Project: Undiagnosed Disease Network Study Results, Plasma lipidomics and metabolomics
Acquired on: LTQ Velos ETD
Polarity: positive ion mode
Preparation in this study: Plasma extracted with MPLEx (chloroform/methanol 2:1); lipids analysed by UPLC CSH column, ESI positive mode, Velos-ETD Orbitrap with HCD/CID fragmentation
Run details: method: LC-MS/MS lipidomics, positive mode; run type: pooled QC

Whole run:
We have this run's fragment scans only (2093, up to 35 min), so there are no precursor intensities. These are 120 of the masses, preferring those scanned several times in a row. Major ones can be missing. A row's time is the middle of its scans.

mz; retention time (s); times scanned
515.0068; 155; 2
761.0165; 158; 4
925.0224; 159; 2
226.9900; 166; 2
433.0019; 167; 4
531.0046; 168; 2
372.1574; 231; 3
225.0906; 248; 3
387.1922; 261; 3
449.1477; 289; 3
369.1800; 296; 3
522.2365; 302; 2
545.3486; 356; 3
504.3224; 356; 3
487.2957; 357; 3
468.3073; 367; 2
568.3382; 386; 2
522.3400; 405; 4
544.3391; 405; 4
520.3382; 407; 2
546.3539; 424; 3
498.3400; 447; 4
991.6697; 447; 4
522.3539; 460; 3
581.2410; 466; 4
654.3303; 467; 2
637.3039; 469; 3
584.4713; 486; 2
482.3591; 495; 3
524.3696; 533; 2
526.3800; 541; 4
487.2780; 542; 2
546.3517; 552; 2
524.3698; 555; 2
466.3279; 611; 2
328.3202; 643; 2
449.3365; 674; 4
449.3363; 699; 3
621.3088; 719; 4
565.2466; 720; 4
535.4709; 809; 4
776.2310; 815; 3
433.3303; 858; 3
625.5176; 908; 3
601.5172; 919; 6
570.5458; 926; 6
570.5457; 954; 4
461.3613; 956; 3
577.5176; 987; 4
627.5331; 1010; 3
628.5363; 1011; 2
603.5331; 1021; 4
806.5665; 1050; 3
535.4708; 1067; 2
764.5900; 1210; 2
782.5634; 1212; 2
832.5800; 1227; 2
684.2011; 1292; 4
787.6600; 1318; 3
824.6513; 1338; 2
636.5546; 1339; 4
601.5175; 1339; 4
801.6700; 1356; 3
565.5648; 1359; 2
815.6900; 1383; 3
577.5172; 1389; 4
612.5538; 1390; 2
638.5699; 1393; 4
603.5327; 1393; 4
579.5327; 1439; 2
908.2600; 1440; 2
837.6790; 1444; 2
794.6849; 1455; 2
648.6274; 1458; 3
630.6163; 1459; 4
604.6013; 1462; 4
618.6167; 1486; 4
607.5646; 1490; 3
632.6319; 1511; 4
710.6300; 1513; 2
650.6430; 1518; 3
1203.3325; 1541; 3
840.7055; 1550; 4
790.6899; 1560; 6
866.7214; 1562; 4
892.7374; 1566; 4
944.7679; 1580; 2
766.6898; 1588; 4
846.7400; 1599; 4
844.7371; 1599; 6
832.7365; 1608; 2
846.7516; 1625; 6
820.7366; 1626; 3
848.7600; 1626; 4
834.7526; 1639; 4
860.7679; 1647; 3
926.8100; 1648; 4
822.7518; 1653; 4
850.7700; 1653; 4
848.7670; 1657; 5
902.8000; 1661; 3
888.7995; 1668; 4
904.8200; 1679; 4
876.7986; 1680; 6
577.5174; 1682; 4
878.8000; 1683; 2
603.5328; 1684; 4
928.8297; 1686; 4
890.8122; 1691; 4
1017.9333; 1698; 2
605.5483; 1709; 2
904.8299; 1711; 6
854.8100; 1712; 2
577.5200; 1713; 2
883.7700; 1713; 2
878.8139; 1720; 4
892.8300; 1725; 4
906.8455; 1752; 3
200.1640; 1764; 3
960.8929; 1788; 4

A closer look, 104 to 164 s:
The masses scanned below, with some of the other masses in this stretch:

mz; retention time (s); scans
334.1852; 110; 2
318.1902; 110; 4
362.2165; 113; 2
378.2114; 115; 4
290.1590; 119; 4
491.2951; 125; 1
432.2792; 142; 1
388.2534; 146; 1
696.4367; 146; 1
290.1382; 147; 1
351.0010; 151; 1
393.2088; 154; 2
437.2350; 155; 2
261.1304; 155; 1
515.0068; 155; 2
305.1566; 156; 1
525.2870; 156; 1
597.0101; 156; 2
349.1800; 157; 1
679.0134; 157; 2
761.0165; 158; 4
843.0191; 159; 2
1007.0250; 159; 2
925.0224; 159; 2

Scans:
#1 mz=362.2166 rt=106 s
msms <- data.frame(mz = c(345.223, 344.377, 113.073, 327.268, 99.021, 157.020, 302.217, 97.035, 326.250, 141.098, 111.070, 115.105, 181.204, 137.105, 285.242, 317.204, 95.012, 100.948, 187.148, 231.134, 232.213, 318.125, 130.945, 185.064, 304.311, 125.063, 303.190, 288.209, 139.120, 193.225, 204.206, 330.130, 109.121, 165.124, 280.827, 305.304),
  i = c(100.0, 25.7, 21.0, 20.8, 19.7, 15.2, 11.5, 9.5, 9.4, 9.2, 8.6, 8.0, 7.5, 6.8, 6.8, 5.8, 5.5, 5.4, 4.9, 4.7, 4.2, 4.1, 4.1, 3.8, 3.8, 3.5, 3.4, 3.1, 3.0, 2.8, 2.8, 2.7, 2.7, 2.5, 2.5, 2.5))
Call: Ion formula C17H32NO7+; adduct and structure open. A better scan would help confirm this. Much of the strong signal is not assigned to this ion.

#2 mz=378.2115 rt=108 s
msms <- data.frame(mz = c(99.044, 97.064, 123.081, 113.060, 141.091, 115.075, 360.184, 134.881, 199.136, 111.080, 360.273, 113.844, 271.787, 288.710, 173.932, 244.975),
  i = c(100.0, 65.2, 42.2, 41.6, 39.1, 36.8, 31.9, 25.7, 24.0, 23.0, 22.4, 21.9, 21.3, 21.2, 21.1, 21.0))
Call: Ion formula probably C17H32NO8+. The call may need more than this one scan. Confidence 0.58.
Annotated peaks:
- m/z 97.064 C6H9O+
- m/z 99.044 C5H7O2+
- m/z 111.080 C7H11O+
- m/z 113.060 C6H9O2+
- m/z 115.075 C6H11O2+
- m/z 123.081 C8H11O+
- m/z 141.091 C8H13O2+
- m/z 199.136 C14H17N+•

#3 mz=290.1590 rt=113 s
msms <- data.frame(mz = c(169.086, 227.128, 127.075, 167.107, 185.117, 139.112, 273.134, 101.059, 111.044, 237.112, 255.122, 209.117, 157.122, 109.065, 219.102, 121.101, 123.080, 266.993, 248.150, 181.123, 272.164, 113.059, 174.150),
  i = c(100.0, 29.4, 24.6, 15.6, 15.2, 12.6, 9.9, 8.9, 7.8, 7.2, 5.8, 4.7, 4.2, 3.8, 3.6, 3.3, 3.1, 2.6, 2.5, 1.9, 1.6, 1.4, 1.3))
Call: Ion formula C13H24NO6+; adduct and structure open. Confidence 0.99.
Annotated peaks:
- m/z 101.059 C5H9O2+
- m/z 111.044 C6H7O2+
- m/z 127.075 C7H11O2+
- m/z 139.112 C9H15O+
- m/z 157.122 C9H17O2+
- m/z 167.107 C10H15O2+
- m/z 169.086 C9H13O3+
- m/z 185.117 C10H17O3+
- m/z 209.117 C12H17O3+
- m/z 227.128 C12H19O4+ loss of CH5NO2
- m/z 237.112 C13H17O4+ loss of 2 H2O + NH3
- m/z 255.122 C13H19O5+ loss of H2O + NH3
- m/z 273.134 C13H21O6+ loss of NH3

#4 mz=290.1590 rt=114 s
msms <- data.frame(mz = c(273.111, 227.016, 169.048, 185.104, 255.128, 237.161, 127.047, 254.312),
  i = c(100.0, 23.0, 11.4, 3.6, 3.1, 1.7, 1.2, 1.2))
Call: Ion formula C13H24NO6+; adduct and structure open. A better scan would help confirm this. Much of the strong signal is not assigned to this ion.

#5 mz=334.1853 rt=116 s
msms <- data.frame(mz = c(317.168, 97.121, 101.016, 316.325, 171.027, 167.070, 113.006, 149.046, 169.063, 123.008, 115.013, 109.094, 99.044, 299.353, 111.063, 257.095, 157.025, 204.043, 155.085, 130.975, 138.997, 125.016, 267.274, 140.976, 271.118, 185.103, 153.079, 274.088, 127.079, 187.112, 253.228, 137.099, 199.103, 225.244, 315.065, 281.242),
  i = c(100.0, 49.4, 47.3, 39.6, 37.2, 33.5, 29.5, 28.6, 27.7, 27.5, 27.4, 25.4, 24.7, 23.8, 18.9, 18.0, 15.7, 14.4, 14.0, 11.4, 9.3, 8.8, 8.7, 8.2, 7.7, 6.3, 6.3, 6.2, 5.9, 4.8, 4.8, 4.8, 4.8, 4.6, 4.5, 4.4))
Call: Low-mass fragments fit 99.044 C5H7O2+. No formula scored well. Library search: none.

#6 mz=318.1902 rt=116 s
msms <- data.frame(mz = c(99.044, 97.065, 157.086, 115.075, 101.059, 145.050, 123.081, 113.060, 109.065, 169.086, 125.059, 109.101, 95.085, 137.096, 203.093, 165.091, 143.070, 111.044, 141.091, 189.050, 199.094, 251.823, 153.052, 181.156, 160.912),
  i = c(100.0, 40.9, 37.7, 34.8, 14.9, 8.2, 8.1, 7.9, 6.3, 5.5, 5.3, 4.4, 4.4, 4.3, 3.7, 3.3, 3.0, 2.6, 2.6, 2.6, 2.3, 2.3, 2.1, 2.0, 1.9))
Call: Likely formula C15H24O6 ([M+NH4]+, ion C15H28NO6+). Confidence 0.93.
Annotated peaks:
- m/z 95.085 C7H11+
- m/z 97.065 C6H9O+
- m/z 99.044 C5H7O2+
- m/z 101.059 C5H9O2+
- m/z 109.065 C7H9O+
- m/z 109.101 C8H13+
- m/z 113.060 C6H9O2+
- m/z 115.075 C6H11O2+
- m/z 123.081 C8H11O+
- m/z 125.059 C7H9O2+
- m/z 137.096 C9H13O+
- m/z 145.050 C6H9O4+
- m/z 157.086 C8H13O3+
- m/z 169.086 C9H13O3+

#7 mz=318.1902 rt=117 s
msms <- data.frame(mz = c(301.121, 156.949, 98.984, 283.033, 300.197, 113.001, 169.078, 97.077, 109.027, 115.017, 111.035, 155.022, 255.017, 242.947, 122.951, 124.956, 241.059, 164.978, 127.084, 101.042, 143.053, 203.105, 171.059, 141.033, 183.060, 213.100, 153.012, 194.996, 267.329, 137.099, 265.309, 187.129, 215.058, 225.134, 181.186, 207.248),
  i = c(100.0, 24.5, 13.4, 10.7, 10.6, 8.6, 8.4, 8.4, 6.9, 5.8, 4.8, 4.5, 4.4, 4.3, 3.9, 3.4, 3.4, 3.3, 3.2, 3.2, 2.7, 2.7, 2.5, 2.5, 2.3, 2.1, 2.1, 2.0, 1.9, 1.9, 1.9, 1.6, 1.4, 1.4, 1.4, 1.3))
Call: Ion formula C15H28NO6+; adduct and structure open. A better scan would help confirm this. Much of the strong signal is not assigned to this ion.

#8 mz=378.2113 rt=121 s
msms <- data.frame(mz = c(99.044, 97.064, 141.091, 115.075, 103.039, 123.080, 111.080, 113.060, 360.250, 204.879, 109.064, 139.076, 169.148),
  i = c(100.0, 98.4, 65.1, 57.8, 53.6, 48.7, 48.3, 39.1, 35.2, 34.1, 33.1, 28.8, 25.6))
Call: Ion formula probably C17H32NO8+. The call may need more than this one scan. Confidence 0.64.
Annotated peaks:
- m/z 97.064 C6H9O+
- m/z 99.044 C5H7O2+
- m/z 103.039 C4H7O3+
- m/z 109.064 C7H9O+
- m/z 111.080 C7H11O+
- m/z 113.060 C6H9O2+
- m/z 115.075 C6H11O2+
- m/z 123.080 C8H11O+
- m/z 141.091 C8H13O2+

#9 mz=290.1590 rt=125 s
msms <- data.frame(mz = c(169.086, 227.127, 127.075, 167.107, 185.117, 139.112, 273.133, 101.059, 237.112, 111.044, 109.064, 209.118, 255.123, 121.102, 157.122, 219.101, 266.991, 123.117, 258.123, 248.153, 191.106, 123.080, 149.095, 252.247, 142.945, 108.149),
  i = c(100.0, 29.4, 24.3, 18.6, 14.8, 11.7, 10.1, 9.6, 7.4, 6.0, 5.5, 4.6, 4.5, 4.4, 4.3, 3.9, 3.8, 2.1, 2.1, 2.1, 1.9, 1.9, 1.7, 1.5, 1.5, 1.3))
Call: Ion formula C13H24NO6+; adduct and structure open. Confidence 0.99.
Annotated peaks:
- m/z 101.059 C5H9O2+
- m/z 109.064 C7H9O+
- m/z 111.044 C6H7O2+
- m/z 121.102 C9H13+
- m/z 127.075 C7H11O2+
- m/z 139.112 C9H15O+
- m/z 157.122 C9H17O2+
- m/z 167.107 C10H15O2+
- m/z 169.086 C9H13O3+
- m/z 185.117 C10H17O3+
- m/z 209.118 C12H17O3+
- m/z 227.127 C12H19O4+ loss of CH5NO2
- m/z 237.112 C13H17O4+ loss of 2 H2O + NH3
- m/z 255.123 C13H19O5+ loss of H2O + NH3
- m/z 273.133 C13H21O6+ loss of NH3

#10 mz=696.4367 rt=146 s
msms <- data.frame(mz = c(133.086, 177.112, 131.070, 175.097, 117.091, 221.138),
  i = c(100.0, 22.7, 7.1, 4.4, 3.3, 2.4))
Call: [M+NH4]+ of C30H62O16; best candidate, uncertain: HO-PEG15-OH, OCCOCCOCCOCCOCCOCCOCCOCCOCCOCCOCCOCCOCCOCCOCCO. Confidence 0.61. Class: Organooxygen compounds.
Candidates for C30H62O16 [M+NH4]+, with the chance of each:
- HO-PEG15-OH, OCCOCCOCCOCCOCCOCCOCCOCCOCCOCCOCCOCCOCCOCCOCCO, p=0.61
- none of these, p=0.39
Annotated peaks:
- m/z 131.070 C6H11O3+
- m/z 133.086 C6H13O3+
- m/z 175.097 C8H15O4+
- m/z 177.112 C8H17O4+

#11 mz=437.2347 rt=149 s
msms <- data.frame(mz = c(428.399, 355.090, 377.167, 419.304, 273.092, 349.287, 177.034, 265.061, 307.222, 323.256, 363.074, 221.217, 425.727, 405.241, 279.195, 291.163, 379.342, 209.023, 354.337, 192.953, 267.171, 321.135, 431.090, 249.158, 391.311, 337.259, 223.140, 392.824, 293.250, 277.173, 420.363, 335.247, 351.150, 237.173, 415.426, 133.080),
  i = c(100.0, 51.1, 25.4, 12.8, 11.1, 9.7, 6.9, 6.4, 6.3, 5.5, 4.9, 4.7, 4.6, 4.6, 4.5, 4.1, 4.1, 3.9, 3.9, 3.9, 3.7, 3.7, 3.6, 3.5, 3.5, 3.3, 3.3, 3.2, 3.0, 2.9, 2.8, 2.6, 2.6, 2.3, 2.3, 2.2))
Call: Ion formula C18H38NaO10+; adduct and structure open. Another ion of the same compound would help confirm this. Much of the strong signal is not assigned to this ion.

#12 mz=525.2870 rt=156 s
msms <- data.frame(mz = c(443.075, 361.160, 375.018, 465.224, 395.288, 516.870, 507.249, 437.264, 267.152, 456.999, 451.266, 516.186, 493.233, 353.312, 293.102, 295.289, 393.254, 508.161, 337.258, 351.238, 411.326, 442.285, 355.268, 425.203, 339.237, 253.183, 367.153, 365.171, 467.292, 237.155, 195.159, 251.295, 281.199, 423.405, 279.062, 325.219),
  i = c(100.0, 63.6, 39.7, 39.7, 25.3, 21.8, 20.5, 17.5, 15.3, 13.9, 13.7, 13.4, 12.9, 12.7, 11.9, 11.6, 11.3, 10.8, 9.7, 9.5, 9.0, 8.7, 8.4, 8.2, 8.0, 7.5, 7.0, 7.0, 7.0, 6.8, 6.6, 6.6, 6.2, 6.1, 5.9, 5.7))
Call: Ion formula C22H46NaO12+; adduct and structure open. Another ion of the same compound would help confirm this.

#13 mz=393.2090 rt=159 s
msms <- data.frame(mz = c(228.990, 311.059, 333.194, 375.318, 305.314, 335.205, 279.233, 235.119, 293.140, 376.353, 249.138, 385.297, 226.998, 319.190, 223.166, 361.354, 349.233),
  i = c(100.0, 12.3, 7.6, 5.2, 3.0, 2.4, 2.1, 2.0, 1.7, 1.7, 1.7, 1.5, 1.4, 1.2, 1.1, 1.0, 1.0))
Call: Ion formula probably C16H34NaO9+. Another ion of the same compound would help confirm this. Much of the strong signal is not assigned to this ion.

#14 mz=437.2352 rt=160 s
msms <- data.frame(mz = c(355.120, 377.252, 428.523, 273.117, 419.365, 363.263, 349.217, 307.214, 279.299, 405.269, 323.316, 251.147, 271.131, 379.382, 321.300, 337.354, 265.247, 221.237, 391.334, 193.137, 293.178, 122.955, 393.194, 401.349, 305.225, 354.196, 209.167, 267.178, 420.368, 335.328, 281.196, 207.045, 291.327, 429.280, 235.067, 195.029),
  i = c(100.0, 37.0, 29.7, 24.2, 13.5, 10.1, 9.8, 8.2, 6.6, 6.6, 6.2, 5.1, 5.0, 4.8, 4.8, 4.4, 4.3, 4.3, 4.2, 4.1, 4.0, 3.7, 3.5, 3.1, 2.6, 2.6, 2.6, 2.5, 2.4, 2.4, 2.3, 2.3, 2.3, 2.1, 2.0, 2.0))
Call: Ion formula probably C18H38NaO10+. Another ion of the same compound would help confirm this. Much of the strong signal is not assigned to this ion.

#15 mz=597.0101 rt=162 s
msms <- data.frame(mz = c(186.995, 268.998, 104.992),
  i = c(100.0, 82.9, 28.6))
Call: Probably not a sample metabolite as such: salt cluster ion, C14H21O14Na8+. Confidence 0.94.

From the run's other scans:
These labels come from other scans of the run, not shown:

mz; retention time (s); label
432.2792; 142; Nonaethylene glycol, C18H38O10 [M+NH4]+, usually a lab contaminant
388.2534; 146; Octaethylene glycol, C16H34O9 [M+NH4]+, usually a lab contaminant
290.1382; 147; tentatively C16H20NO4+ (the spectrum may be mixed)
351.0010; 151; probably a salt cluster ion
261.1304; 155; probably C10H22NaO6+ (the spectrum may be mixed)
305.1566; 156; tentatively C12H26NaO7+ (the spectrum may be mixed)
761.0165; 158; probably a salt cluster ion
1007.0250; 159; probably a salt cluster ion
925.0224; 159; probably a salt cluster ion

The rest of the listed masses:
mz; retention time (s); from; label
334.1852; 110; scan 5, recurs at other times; unassigned (perhaps background, or a peak's tail)
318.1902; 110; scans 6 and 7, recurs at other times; probably C15H24O6 [M+NH4]+ (perhaps background, or a peak's tail)
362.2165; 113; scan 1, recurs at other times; probably C17H32NO7+ (the spectrum may be mixed) (perhaps background, or a peak's tail)
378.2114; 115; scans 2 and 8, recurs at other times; tentatively C17H32NO8+ (perhaps background, or a peak's tail)
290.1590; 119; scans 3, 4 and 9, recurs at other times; C13H24NO6+ (perhaps background, or a peak's tail)
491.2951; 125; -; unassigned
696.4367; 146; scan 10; tentatively HO-PEG15-OH, C30H62O16 [M+NH4]+, usually a lab contaminant
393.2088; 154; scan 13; tentatively C16H34NaO9+ (the spectrum may be mixed)
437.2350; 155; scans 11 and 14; probably C18H38NaO10+ (the spectrum may be mixed)
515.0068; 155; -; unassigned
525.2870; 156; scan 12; probably C22H46NaO12+
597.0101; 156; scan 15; probably a salt cluster ion
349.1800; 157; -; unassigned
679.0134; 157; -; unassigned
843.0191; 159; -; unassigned